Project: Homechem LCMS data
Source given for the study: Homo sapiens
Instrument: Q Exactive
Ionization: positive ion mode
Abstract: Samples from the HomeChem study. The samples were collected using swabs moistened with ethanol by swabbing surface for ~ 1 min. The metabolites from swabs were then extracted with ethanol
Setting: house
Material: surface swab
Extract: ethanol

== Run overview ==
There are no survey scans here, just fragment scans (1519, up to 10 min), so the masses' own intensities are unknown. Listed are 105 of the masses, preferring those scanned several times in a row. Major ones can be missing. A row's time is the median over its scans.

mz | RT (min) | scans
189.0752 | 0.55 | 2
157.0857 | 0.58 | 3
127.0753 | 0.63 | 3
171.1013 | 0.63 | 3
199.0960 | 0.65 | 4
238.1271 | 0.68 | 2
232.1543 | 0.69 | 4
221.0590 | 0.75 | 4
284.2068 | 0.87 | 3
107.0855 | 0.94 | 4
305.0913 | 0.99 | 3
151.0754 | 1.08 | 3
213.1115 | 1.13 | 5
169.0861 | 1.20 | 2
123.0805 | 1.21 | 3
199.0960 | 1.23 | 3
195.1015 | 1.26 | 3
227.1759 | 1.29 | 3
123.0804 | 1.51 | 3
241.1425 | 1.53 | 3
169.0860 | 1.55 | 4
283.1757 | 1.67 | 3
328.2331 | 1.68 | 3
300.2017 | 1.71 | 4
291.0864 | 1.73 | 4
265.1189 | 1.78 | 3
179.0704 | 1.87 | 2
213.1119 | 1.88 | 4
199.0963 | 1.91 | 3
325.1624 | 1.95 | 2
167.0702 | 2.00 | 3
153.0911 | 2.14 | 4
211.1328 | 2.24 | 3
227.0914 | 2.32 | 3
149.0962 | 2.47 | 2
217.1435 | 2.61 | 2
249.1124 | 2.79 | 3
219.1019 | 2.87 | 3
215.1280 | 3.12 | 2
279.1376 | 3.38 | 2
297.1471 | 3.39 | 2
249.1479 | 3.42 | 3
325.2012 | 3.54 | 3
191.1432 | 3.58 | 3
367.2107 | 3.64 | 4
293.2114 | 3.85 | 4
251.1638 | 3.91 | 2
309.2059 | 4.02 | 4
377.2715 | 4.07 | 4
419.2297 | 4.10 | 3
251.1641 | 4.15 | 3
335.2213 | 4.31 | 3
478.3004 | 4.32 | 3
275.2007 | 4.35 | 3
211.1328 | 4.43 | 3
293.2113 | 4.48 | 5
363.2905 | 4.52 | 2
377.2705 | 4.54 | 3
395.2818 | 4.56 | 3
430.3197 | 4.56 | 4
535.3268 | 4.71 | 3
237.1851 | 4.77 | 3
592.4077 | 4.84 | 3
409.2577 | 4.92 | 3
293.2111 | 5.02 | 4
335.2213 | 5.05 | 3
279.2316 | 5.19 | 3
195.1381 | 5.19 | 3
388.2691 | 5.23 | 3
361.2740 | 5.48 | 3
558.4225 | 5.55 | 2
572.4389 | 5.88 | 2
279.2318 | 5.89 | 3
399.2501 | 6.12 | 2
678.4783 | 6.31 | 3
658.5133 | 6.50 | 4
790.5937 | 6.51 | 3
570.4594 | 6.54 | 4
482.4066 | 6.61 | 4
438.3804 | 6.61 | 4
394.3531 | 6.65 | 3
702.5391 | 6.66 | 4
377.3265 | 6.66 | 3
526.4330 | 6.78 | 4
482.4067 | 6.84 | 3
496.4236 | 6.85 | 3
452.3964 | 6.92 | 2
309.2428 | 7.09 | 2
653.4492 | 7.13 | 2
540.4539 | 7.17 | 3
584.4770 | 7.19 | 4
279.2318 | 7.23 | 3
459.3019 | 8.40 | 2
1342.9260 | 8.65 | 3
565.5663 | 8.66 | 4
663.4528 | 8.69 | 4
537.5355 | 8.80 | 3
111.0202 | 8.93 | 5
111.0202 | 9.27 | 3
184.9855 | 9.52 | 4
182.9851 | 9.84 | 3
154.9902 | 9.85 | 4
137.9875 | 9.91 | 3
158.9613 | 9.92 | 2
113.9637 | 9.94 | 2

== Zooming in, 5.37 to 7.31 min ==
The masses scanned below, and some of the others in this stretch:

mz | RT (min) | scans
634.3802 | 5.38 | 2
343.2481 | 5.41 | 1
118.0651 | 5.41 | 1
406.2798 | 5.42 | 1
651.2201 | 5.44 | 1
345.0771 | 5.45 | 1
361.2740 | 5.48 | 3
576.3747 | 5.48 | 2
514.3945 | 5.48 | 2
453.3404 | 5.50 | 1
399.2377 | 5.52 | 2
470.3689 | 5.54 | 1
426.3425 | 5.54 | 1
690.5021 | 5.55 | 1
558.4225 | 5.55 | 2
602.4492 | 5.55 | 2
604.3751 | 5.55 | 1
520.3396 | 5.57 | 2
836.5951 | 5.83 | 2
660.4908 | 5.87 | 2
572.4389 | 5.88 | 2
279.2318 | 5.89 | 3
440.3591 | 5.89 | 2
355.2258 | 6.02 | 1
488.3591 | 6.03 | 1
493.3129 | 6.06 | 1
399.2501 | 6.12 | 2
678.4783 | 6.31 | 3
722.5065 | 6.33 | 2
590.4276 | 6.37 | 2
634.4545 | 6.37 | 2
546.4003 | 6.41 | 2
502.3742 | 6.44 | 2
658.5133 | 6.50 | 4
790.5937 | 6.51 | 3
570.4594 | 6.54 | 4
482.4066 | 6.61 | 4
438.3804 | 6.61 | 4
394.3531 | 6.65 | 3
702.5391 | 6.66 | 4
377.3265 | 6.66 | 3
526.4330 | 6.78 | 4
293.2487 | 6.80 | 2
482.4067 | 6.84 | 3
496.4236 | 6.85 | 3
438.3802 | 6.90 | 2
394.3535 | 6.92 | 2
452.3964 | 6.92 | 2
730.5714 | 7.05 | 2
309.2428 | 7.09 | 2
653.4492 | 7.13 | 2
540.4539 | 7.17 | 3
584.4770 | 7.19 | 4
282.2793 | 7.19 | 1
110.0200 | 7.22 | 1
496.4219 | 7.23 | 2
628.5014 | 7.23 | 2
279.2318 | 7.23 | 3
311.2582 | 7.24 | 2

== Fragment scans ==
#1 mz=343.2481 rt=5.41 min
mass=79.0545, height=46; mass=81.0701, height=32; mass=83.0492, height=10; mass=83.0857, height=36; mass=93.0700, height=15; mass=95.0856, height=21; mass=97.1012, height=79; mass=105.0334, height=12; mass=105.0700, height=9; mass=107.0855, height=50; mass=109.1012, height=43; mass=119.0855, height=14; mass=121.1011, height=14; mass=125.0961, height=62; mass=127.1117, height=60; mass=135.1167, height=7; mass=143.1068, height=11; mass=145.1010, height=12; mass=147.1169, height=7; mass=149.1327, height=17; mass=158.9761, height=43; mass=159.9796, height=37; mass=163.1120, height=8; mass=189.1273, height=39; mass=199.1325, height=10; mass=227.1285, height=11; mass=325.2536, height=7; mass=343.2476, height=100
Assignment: Ion formula probably C19H35O5+.
Annotated peaks: m/z 79.0545 C6H7+ | m/z 81.0701 C6H9+ | m/z 83.0492 C5H7O+ | m/z 83.0857 C6H11+ | m/z 93.0700 C7H9+ | m/z 95.0856 C7H11+ | m/z 97.1012 C7H13+ | m/z 105.0334 C7H5O+ | m/z 105.0700 C8H9+ | m/z 107.0855 C8H11+ | m/z 109.1012 C8H13+ | m/z 119.0855 C9H11+ | m/z 121.1011 C9H13+ | m/z 125.0961 C8H13O+ | m/z 127.1117 C8H15O+ | m/z 135.1167 C10H15+ | m/z 143.1068 C8H15O2+ | m/z 145.1010 C11H13+ | m/z 147.1169 C11H15+ | m/z 149.1327 C11H17+ | m/z 163.1120 C11H15O+ | m/z 199.1325 C11H19O3+ | m/z 227.1285 C12H19O4+ | m/z 343.2476 precursor

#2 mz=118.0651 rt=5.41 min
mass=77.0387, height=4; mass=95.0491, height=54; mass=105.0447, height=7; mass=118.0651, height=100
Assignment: Ion formula probably C8H8N+.

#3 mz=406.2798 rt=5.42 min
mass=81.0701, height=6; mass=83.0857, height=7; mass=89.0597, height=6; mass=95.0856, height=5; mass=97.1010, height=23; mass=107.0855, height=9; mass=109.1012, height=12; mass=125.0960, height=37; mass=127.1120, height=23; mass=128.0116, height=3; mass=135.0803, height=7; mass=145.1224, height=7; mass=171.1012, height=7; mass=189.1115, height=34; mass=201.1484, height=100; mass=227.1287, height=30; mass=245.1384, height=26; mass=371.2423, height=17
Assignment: Ion formula probably C20H40NO7+.
Annotated peaks: m/z 81.0701 C6H9+ | m/z 83.0857 C6H11+ | m/z 89.0597 C4H9O2+ | m/z 95.0856 C7H11+ | m/z 97.1010 C7H13+ | m/z 107.0855 C8H11+ | m/z 109.1012 C8H13+ | m/z 125.0960 C8H13O+ | m/z 127.1120 C8H15O+ | m/z 135.0803 C9H11O+ | m/z 145.1224 C8H17O2+ | m/z 171.1012 C9H15O3+ | m/z 189.1115 C9H17O4+ | m/z 201.1484 C11H21O3+ | m/z 245.1384 C12H21O5+ | m/z 371.2423 C20H35O6+ (H2O + NH3 lost)

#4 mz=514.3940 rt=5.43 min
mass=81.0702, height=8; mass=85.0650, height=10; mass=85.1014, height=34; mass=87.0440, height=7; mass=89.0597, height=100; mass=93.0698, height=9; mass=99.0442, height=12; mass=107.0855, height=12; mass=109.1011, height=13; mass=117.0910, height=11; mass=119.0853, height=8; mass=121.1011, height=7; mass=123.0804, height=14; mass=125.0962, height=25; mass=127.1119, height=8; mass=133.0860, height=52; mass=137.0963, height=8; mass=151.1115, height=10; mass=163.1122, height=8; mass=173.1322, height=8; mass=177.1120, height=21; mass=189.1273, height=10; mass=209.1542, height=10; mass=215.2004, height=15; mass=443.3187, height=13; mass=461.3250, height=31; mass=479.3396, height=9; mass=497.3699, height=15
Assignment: Ion C25H56NO9+, likely [M+NH4]+ of C25H52O9; structure open. A better scan would help confirm this. Confidence 0.77.
Annotated peaks: m/z 81.0702 C6H9+ | m/z 85.0650 C5H9O+ | m/z 85.1014 C6H13+ | m/z 87.0440 C4H7O2+ | m/z 89.0597 C4H9O2+ | m/z 93.0698 C7H9+ | m/z 99.0442 C5H7O2+ | m/z 107.0855 C8H11+ | m/z 109.1011 C8H13+ | m/z 117.0910 C6H13O2+ | m/z 119.0853 C9H11+ | m/z 121.1011 C9H13+ | m/z 123.0804 C8H11O+ | m/z 125.0962 C8H13O+ | m/z 127.1119 C8H15O+ | m/z 133.0860 C6H13O3+ | m/z 137.0963 C9H13O+ | m/z 151.1115 C10H15O+ | m/z 163.1122 C11H15O+ | m/z 173.1322 C13H17+ | m/z 177.1120 C8H17O4+ | m/z 189.1273 C13H17O+ | m/z 209.1542 C13H21O2+ | m/z 215.2004 C13H27O2+ | m/z 497.3699 C25H53O9+ (NH3 lost)
Chance of each structure for C25H52O9 [M+NH4]+: 0.45 CCCCCCCCCOCCOCCOCCOCCOCCOCCOCCOCCO | 0.55 something else

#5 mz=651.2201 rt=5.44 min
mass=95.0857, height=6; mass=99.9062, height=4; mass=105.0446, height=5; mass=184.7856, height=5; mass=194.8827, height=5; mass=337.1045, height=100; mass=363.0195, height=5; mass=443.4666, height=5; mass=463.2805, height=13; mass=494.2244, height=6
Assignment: Ion formula probably C36H36NaO10+. Confidence 0.51.
Annotated peaks: m/z 95.0857 C7H11+ | m/z 337.1045 C18H18NaO5+

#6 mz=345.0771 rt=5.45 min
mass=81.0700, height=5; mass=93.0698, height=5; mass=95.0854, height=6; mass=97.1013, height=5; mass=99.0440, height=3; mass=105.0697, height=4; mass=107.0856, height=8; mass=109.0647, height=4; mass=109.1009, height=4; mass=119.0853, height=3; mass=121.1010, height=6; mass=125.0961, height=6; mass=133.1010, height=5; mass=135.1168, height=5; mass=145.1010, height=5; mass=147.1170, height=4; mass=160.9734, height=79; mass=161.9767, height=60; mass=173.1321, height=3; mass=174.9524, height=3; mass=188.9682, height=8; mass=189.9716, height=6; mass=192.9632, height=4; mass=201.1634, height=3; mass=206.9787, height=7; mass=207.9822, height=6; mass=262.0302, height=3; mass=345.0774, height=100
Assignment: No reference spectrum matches. No confident formula. Low-mass fragments fit 145.1010 C11H13+, 135.1168 C10H15+, 133.1010 C10H13+, 125.0961 C8H13O+, 121.1010 C9H13+, 109.1009 C8H13+, 107.0856 C8H11+, 105.0697 C8H9+, 97.1013 C7H13+, 95.0854 C7H11+, 93.0698 C7H9+, 81.0700 C6H9+.

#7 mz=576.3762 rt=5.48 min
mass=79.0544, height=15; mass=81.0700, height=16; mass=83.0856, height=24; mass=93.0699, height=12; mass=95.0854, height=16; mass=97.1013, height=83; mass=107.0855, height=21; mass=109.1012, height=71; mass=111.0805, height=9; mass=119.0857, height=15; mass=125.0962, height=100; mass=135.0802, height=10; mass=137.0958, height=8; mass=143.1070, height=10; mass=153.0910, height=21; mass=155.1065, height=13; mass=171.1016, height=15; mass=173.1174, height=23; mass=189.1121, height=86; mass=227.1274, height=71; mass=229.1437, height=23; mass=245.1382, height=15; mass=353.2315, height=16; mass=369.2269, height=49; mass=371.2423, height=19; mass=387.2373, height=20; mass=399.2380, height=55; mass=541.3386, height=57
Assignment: Ion formula probably C29H54NO10+.
Annotated peaks: m/z 79.0544 C6H7+ | m/z 81.0700 C6H9+ | m/z 83.0856 C6H11+ | m/z 93.0699 C7H9+ | m/z 95.0854 C7H11+ | m/z 97.1013 C7H13+ | m/z 107.0855 C8H11+ | m/z 109.1012 C8H13+ | m/z 111.0805 C7H11O+ | m/z 119.0857 C9H11+ | m/z 125.0962 C8H13O+ | m/z 135.0802 C9H11O+ | m/z 137.0958 C9H13O+ | m/z 143.1070 C8H15O2+ | m/z 153.0910 C9H13O2+ | m/z 155.1065 C9H15O2+ | m/z 171.1016 C9H15O3+ | m/z 173.1174 C9H17O3+ | m/z 189.1121 C9H17O4+ | m/z 227.1274 C12H19O4+ | m/z 229.1437 C12H21O4+ | m/z 245.1382 C12H21O5+ | m/z 353.2315 C20H33O5+ | m/z 369.2269 C20H33O6+ | m/z 371.2423 C20H35O6+ | m/z 387.2373 C20H35O7+ | m/z 399.2380 C21H35O7+ | m/z 541.3386 C29H49O9+ (H2O + NH3 lost)

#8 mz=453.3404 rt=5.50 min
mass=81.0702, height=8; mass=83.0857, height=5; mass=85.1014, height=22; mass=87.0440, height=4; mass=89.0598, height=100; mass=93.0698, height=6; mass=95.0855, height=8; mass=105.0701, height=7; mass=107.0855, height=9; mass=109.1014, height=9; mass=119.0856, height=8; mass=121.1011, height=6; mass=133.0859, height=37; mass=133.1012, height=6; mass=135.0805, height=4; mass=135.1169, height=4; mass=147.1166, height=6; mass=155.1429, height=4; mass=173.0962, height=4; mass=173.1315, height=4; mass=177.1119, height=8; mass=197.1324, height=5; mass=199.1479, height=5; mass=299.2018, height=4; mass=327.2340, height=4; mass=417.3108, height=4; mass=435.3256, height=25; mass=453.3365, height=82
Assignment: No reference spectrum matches. Tentative formulas, best first: C23H49O8+, score 0.10. Low-mass fragments fit 147.1166 C11H15+, 133.1012 C10H13+, 133.0859 C6H13O3+, 121.1011 C9H13+, 119.0856 C9H11+, 109.1014 C8H13+, 107.0855 C8H11+, 105.0701 C8H9+, 95.0855 C7H11+, 93.0698 C7H9+, 89.0598 C4H9O2+, 85.1014 C6H13+, 83.0857 C6H11+, 81.0702 C6H9+.

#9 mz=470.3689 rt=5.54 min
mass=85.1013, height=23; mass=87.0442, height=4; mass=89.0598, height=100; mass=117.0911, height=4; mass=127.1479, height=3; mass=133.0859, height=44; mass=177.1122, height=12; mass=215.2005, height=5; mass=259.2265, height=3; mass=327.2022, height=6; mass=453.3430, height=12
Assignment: [M+NH4]+ of C23H48O8; best candidate, uncertain: CCCCCCCCCOCCOCCOCCOCCOCCOCCOCCO. Confidence 0.62. Likely class: Organooxygen compounds.
Annotated peaks: m/z 85.1013 C6H13+ | m/z 87.0442 C4H7O2+ | m/z 89.0598 C4H9O2+ | m/z 133.0859 C6H13O3+ | m/z 177.1122 C8H17O4+ | m/z 215.2005 C13H27O2+ | m/z 327.2022 C14H31O8+ | m/z 453.3430 C23H49O8+ (NH3 lost)
Chance of each structure for C23H48O8 [M+NH4]+: 0.62 CCCCCCCCCOCCOCCOCCOCCOCCOCCOCCO | 0.38 something else

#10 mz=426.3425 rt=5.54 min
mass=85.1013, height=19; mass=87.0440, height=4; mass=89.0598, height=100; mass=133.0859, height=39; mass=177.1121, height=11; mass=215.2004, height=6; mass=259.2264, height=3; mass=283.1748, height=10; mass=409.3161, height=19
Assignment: [M+NH4]+ of C21H44O7; best candidate, uncertain: CCCCCCCCCOCCOCCOCCOCCOCCOCCO. Confidence 0.66. Likely class: Organooxygen compounds.
Annotated peaks: m/z 85.1013 C6H13+ | m/z 89.0598 C4H9O2+ | m/z 133.0859 C6H13O3+ | m/z 177.1121 C8H17O4+ | m/z 215.2004 C13H27O2+ | m/z 283.1748 C12H27O7+ | m/z 409.3161 C21H45O7+ (NH3 lost)
Chance of each structure for C21H44O7 [M+NH4]+: 0.66 CCCCCCCCCOCCOCCOCCOCCOCCOCCO | 0.34 something else

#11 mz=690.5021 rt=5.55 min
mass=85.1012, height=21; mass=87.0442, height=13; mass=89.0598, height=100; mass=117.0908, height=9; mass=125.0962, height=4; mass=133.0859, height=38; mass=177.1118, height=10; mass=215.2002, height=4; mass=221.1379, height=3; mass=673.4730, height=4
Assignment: [M+NH4]+ of C33H68O13; best candidate, uncertain: CCCCCCCCCOCCOCCOCCOCCOCCOCCOCCOCCOCCOCCOCCOCCO. Confidence 0.51. Likely class: Organooxygen compounds.
Annotated peaks: m/z 85.1012 C6H13+ | m/z 87.0442 C4H7O2+ | m/z 89.0598 C4H9O2+ | m/z 117.0908 C6H13O2+ | m/z 133.0859 C6H13O3+ | m/z 177.1118 C8H17O4+ | m/z 215.2002 C13H27O2+ | m/z 673.4730 C33H69O13+ (NH3 lost)
Chance of each structure for C33H68O13 [M+NH4]+: 0.51 CCCCCCCCCOCCOCCOCCOCCOCCOCCOCCOCCOCCOCCOCCOCCO | 0.49 something else

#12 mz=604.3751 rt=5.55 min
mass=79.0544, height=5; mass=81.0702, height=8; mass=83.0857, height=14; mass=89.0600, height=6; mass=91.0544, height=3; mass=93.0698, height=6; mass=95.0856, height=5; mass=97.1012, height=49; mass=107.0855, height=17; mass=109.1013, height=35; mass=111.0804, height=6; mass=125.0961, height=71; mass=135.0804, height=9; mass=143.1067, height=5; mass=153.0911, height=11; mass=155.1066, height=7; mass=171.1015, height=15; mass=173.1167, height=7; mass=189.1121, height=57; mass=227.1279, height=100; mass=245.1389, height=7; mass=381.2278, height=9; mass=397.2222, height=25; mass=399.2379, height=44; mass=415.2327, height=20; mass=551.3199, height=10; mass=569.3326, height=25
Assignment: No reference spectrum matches. No confident formula. Low-mass fragments fit 171.1015 C9H15O3+, 155.1066 C9H15O2+, 135.0804 C9H11O+, 125.0961 C8H13O+, 111.0804 C7H11O+, 109.1013 C8H13+, 107.0855 C8H11+, 97.1012 C7H13+, 93.0698 C7H9+, 89.0600 C4H9O2+, 83.0857 C6H11+, 81.0702 C6H9+, 79.0544 C6H7+.

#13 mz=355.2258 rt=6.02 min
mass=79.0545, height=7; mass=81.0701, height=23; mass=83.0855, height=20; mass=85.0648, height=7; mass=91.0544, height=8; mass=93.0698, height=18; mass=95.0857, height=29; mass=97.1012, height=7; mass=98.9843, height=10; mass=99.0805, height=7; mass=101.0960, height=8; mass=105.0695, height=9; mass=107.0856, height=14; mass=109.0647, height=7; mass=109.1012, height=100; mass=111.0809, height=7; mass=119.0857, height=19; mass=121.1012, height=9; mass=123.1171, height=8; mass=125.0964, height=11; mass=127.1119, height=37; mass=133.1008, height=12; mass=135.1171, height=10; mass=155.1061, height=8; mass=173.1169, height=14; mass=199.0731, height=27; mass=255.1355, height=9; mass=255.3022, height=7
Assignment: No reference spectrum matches. Tentative formulas, best first: C23H31O3+, score 0.31; C21H32NaO3+, score 0.16. Low-mass fragments fit 135.1171 C10H15+, 133.1008 C10H13+, 127.1119 C8H15O+, 125.0964 C8H13O+, 123.1171 C9H15+, 121.1012 C9H13+, 119.0857 C9H11+, 111.0809 C7H11O+, 109.1012 C8H13+, 109.0647 C7H9O+, 107.0856 C8H11+, 105.0695 C8H9+, 101.0960 C6H13O+, 99.0805 C6H11O+, 97.1012 C7H13+, 95.0857 C7H11+, 93.0698 C7H9+, 91.0544 C7H7+, 85.0648 C5H9O+, 83.0855 C6H11+, 81.0701 C6H9+, 79.0545 C6H7+.

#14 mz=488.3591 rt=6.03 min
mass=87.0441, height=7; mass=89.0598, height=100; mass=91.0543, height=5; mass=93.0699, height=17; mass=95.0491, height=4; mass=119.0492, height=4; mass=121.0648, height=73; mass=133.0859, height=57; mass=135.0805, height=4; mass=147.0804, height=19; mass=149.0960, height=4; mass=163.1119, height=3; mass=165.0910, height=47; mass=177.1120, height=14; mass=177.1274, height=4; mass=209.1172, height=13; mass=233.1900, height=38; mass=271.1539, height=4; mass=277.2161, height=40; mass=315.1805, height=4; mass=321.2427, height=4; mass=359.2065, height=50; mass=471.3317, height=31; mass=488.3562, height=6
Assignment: [M+NH4]+ of C26H46O7, probably CC(C)(C)CC(C)(C)c1ccc(OCCOCCOCCOCCOCCOCCO)cc1. Confidence 0.77. Likely class: Benzene and substituted derivatives.
Annotated peaks: m/z 87.0441 C4H7O2+ | m/z 91.0543 C7H7+ | m/z 93.0699 C7H9+ | m/z 121.0648 C8H9O+ | m/z 147.0804 C10H11O+ | m/z 149.0960 C10H13O+ | m/z 165.0910 C10H13O2+ | m/z 177.1274 C12H17O+ | m/z 209.1172 C12H17O3+ | m/z 233.1900 C16H25O+ | m/z 359.2065 C18H31O7+ | m/z 471.3317 C26H47O7+ (NH3 lost) | m/z 488.3562 precursor
Chance of each structure for C26H46O7 [M+NH4]+: 0.77 CC(C)(C)CC(C)(C)c1ccc(OCCOCCOCCOCCOCCOCCO)cc1 | 0.23 something else

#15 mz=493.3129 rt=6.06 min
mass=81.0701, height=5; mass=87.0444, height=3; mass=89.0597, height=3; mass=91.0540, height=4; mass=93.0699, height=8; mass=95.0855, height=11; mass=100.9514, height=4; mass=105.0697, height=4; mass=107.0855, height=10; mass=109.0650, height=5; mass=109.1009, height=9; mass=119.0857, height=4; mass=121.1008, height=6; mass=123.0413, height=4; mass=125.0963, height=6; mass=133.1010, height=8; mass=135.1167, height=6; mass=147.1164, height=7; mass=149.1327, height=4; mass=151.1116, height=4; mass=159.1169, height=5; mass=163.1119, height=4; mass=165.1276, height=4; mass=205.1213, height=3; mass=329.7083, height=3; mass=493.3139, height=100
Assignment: Appears at about the same time as scan 14, and together they fit one molecule, C26H46O7, as [M+NH4]+ there and [M+Na]+ here. So this ion is probably C26H46NaO7+.
Annotated peaks: m/z 81.0701 C6H9+ | m/z 87.0444 C4H7O2+ | m/z 91.0540 C7H7+ | m/z 93.0699 C7H9+ | m/z 95.0855 C7H11+ | m/z 105.0697 C8H9+ | m/z 107.0855 C8H11+ | m/z 109.0650 C7H9O+ | m/z 109.1009 C8H13+ | m/z 119.0857 C9H11+ | m/z 121.1008 C9H13+ | m/z 123.0413 C5H8NaO2+ | m/z 125.0963 C8H13O+ | m/z 133.1010 C10H13+ | m/z 135.1167 C10H15+ | m/z 147.1164 C11H15+ | m/z 149.1327 C11H17+ | m/z 151.1116 C10H15O+ | m/z 159.1169 C12H15+ | m/z 163.1119 C11H15O+ | m/z 165.1276 C11H17O+ | m/z 493.3139 precursor

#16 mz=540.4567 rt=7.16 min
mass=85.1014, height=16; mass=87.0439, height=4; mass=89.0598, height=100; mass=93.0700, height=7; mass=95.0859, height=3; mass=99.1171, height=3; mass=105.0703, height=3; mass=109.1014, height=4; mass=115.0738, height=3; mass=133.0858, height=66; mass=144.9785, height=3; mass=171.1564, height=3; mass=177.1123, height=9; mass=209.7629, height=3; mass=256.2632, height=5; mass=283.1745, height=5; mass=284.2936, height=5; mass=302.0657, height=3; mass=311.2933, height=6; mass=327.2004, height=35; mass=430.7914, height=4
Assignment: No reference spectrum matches. No confident formula. Low-mass fragments fit 133.0858 C6H13O3+, 93.0700 C7H9+, 89.0598 C4H9O2+, 85.1014 C6H13+.

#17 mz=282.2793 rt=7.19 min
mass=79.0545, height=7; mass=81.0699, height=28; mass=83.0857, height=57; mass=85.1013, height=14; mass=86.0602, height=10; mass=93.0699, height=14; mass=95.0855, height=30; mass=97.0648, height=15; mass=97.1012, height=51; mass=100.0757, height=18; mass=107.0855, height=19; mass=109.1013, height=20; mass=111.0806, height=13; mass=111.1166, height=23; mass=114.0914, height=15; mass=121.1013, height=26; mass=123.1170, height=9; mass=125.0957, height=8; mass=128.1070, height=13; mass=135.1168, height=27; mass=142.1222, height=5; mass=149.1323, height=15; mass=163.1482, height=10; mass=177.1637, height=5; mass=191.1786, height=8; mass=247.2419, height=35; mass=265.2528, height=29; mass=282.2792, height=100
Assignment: Tentatively the lipid FA 18:1 amide (C18H35NO, [M+H]+). Confidence 0.52.
Annotated peaks: m/z 79.0545 C6H7+ | m/z 81.0699 C6H9+ | m/z 83.0857 C6H11+ | m/z 85.1013 C6H13+ | m/z 86.0602 C4H8NO+ | m/z 93.0699 C7H9+ | m/z 95.0855 C7H11+ | m/z 97.0648 C6H9O+ | m/z 97.1012 C7H13+ | m/z 100.0757 C5H10NO+ | m/z 107.0855 C8H11+ | m/z 109.1013 C8H13+ | m/z 111.0806 C7H11O+ | m/z 111.1166 C8H15+ | m/z 114.0914 C6H12NO+ | m/z 121.1013 C9H13+ | m/z 123.1170 C9H15+ | m/z 125.0957 C8H13O+ | m/z 128.1070 C7H14NO+ | m/z 135.1168 C10H15+ | m/z 142.1222 C8H16NO+ | m/z 149.1323 C11H17+ | m/z 247.2419 C18H31+ (H2O + NH3 lost) | m/z 265.2528 C18H33O+ (NH3 lost) | m/z 282.2792 precursor

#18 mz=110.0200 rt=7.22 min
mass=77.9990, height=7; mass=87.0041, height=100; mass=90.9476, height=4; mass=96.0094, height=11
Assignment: Likely inorganic or metal-containing ion. Confidence 0.92.

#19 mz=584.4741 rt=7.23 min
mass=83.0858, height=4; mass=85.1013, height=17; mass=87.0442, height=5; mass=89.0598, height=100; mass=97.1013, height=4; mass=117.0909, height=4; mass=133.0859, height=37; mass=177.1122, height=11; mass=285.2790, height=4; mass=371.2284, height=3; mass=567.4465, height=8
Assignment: [M+NH4]+ of C30H62O9; a weak lead is CCCCCCCCCCCCCCOCCOCCOCCOCCOCCOCCOCCOCCO or something close to it. Confidence 0.65. Likely class: Organooxygen compounds.
Annotated peaks: m/z 85.1013 C6H13+ | m/z 87.0442 C4H7O2+ | m/z 89.0598 C4H9O2+ | m/z 97.1013 C7H13+ | m/z 133.0859 C6H13O3+ | m/z 177.1122 C8H17O4+ | m/z 567.4465 C30H63O9+ (NH3 lost)

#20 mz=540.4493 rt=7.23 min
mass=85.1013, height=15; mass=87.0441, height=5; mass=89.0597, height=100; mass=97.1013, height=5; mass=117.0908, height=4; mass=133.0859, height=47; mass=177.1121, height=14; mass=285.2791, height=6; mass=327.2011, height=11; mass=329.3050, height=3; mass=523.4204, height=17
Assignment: [M+NH4]+ of C28H58O8; a weak lead is CCCCCCCCCCCCCCOCCOCCOCCOCCOCCOCCOCCO or something close to it. Confidence 0.53.
Annotated peaks: m/z 85.1013 C6H13+ | m/z 87.0441 C4H7O2+ | m/z 97.1013 C7H13+ | m/z 117.0908 C6H13O2+ | m/z 285.2791 C18H37O2+ | m/z 327.2011 C14H31O8+ | m/z 523.4204 C28H59O8+ (NH3 lost)

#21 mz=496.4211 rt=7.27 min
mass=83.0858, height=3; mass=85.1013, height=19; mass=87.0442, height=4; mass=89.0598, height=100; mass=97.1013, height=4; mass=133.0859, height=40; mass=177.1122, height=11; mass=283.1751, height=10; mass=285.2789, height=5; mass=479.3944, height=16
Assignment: [M+NH4]+ of C26H54O7; a weak lead is 3,6,9,12,15,18-Hexaoxadotriacontan-1-ol, CCCCCCCCCCCCCCOCCOCCOCCOCCOCCOCCO or something close to it. Confidence 0.59. Likely class: Organooxygen compounds.
Annotated peaks: m/z 85.1013 C6H13+ | m/z 97.1013 C7H13+ | m/z 283.1751 C12H27O7+ | m/z 479.3944 C26H55O7+ (NH3 lost)

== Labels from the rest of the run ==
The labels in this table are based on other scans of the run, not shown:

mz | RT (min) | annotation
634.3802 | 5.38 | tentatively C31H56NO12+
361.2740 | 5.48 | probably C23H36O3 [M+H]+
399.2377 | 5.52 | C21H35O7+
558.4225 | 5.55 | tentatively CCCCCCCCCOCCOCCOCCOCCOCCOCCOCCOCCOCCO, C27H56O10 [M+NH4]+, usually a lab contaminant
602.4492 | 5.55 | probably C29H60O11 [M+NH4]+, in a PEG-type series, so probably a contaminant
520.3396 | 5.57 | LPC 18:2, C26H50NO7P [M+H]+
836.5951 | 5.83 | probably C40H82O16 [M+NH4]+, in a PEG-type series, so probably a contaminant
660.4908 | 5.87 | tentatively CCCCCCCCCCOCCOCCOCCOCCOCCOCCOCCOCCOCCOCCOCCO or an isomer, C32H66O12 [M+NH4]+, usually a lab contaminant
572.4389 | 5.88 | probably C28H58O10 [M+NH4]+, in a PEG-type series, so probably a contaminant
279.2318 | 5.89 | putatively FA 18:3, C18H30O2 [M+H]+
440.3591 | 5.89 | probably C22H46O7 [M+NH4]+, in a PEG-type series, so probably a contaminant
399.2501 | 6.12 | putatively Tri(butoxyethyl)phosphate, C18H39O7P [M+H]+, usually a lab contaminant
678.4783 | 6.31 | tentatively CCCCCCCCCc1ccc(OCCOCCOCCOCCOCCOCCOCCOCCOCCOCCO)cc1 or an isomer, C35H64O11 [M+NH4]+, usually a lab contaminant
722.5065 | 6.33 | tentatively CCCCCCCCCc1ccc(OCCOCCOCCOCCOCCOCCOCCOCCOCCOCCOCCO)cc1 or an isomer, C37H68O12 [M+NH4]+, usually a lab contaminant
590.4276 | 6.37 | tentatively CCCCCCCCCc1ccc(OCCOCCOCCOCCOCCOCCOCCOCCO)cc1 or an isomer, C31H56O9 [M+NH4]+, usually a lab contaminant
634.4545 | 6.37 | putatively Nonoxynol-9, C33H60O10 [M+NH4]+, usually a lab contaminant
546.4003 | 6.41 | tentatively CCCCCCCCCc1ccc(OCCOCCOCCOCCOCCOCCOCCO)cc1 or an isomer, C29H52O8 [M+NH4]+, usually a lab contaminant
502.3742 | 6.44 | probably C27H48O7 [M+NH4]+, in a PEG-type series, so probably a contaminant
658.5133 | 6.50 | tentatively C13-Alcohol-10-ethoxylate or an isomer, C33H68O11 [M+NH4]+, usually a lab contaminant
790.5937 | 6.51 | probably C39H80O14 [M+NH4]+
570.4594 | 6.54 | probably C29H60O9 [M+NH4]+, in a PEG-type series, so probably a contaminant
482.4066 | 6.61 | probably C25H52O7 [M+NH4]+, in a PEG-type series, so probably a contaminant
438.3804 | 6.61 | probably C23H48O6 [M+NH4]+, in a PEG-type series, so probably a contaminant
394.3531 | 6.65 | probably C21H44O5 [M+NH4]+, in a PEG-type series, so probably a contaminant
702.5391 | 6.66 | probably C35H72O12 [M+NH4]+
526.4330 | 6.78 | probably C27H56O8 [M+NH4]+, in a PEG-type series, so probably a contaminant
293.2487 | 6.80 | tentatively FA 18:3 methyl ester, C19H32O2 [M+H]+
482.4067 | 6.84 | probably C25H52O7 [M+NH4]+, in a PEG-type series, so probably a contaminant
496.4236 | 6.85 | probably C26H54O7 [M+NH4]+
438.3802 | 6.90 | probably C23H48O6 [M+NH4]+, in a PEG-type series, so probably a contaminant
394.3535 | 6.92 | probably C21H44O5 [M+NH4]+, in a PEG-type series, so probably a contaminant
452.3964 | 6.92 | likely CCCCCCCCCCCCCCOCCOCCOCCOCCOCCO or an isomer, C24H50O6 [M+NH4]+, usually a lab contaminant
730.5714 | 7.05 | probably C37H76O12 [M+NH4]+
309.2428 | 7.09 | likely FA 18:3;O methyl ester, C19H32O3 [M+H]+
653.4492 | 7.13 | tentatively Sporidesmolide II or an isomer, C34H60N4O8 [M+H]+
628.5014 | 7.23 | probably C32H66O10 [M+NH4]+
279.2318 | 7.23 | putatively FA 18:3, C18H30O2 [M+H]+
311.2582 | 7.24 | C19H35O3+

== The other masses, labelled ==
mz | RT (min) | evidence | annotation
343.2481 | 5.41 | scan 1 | tentatively C19H35O5+
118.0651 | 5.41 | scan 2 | tentatively C8H8N+
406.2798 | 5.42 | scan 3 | tentatively C20H40NO7+
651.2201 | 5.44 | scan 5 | tentatively C36H36NaO10+
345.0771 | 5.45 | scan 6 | unlabelled
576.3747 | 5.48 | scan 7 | tentatively C29H54NO10+
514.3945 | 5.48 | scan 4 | probably C25H52O9 [M+NH4]+, in a PEG-type series, so probably a contaminant
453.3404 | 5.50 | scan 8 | unlabelled
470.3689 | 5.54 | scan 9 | tentatively CCCCCCCCCOCCOCCOCCOCCOCCOCCOCCO, C23H48O8 [M+NH4]+, usually a lab contaminant
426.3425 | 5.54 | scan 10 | tentatively CCCCCCCCCOCCOCCOCCOCCOCCOCCO, C21H44O7 [M+NH4]+, usually a lab contaminant
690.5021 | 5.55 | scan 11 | tentatively CCCCCCCCCOCCOCCOCCOCCOCCOCCOCCOCCOCCOCCOCCOCCO, C33H68O13 [M+NH4]+, usually a lab contaminant
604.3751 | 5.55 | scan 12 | unlabelled
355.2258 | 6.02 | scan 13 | unlabelled
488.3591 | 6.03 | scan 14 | likely CC(C)(C)CC(C)(C)c1ccc(OCCOCCOCCOCCOCCOCCO)cc1, C26H46O7 [M+NH4]+, usually a lab contaminant
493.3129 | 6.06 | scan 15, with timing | probably [M+Na]+ of the molecule that gives 488.3591 (C26H46O7), usually a lab contaminant
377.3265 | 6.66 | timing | probably [M+H]+ of the molecule that gives 394.3531 (C21H44O5), in a PEG-type series, so probably a contaminant
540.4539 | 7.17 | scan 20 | tentatively CCCCCCCCCCCCCCOCCOCCOCCOCCOCCOCCOCCO or an isomer, C28H58O8 [M+NH4]+, usually a lab contaminant
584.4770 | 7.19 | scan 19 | tentatively CCCCCCCCCCCCCCOCCOCCOCCOCCOCCOCCOCCOCCO or an isomer, C30H62O9 [M+NH4]+, usually a lab contaminant
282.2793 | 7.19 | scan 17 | tentatively FA 18:1 amide, C18H35NO [M+H]+, usually a lab contaminant
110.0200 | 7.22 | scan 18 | probably an inorganic or metal-containing ion
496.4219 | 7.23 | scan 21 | tentatively 3,6,9,12,15,18-Hexaoxadotriacontan-1-ol or an isomer, C26H54O7 [M+NH4]+, usually a lab contaminant

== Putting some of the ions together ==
- At 6.03 min, 2 masses probably come from one molecule, likely CC(C)(C)CC(C)(C)c1ccc(OCCOCCOCCOCCOCCOCCO)cc1 (C26H46O7), usually a lab contaminant: 488.3591 [M+NH4]+ and 493.3129 [M+Na]+.
- At 6.65 min, 2 masses probably come from one molecule, C21H44O5, in a PEG-type series, so probably a contaminant: 394.3531 [M+NH4]+ and 377.3265 [M+H]+.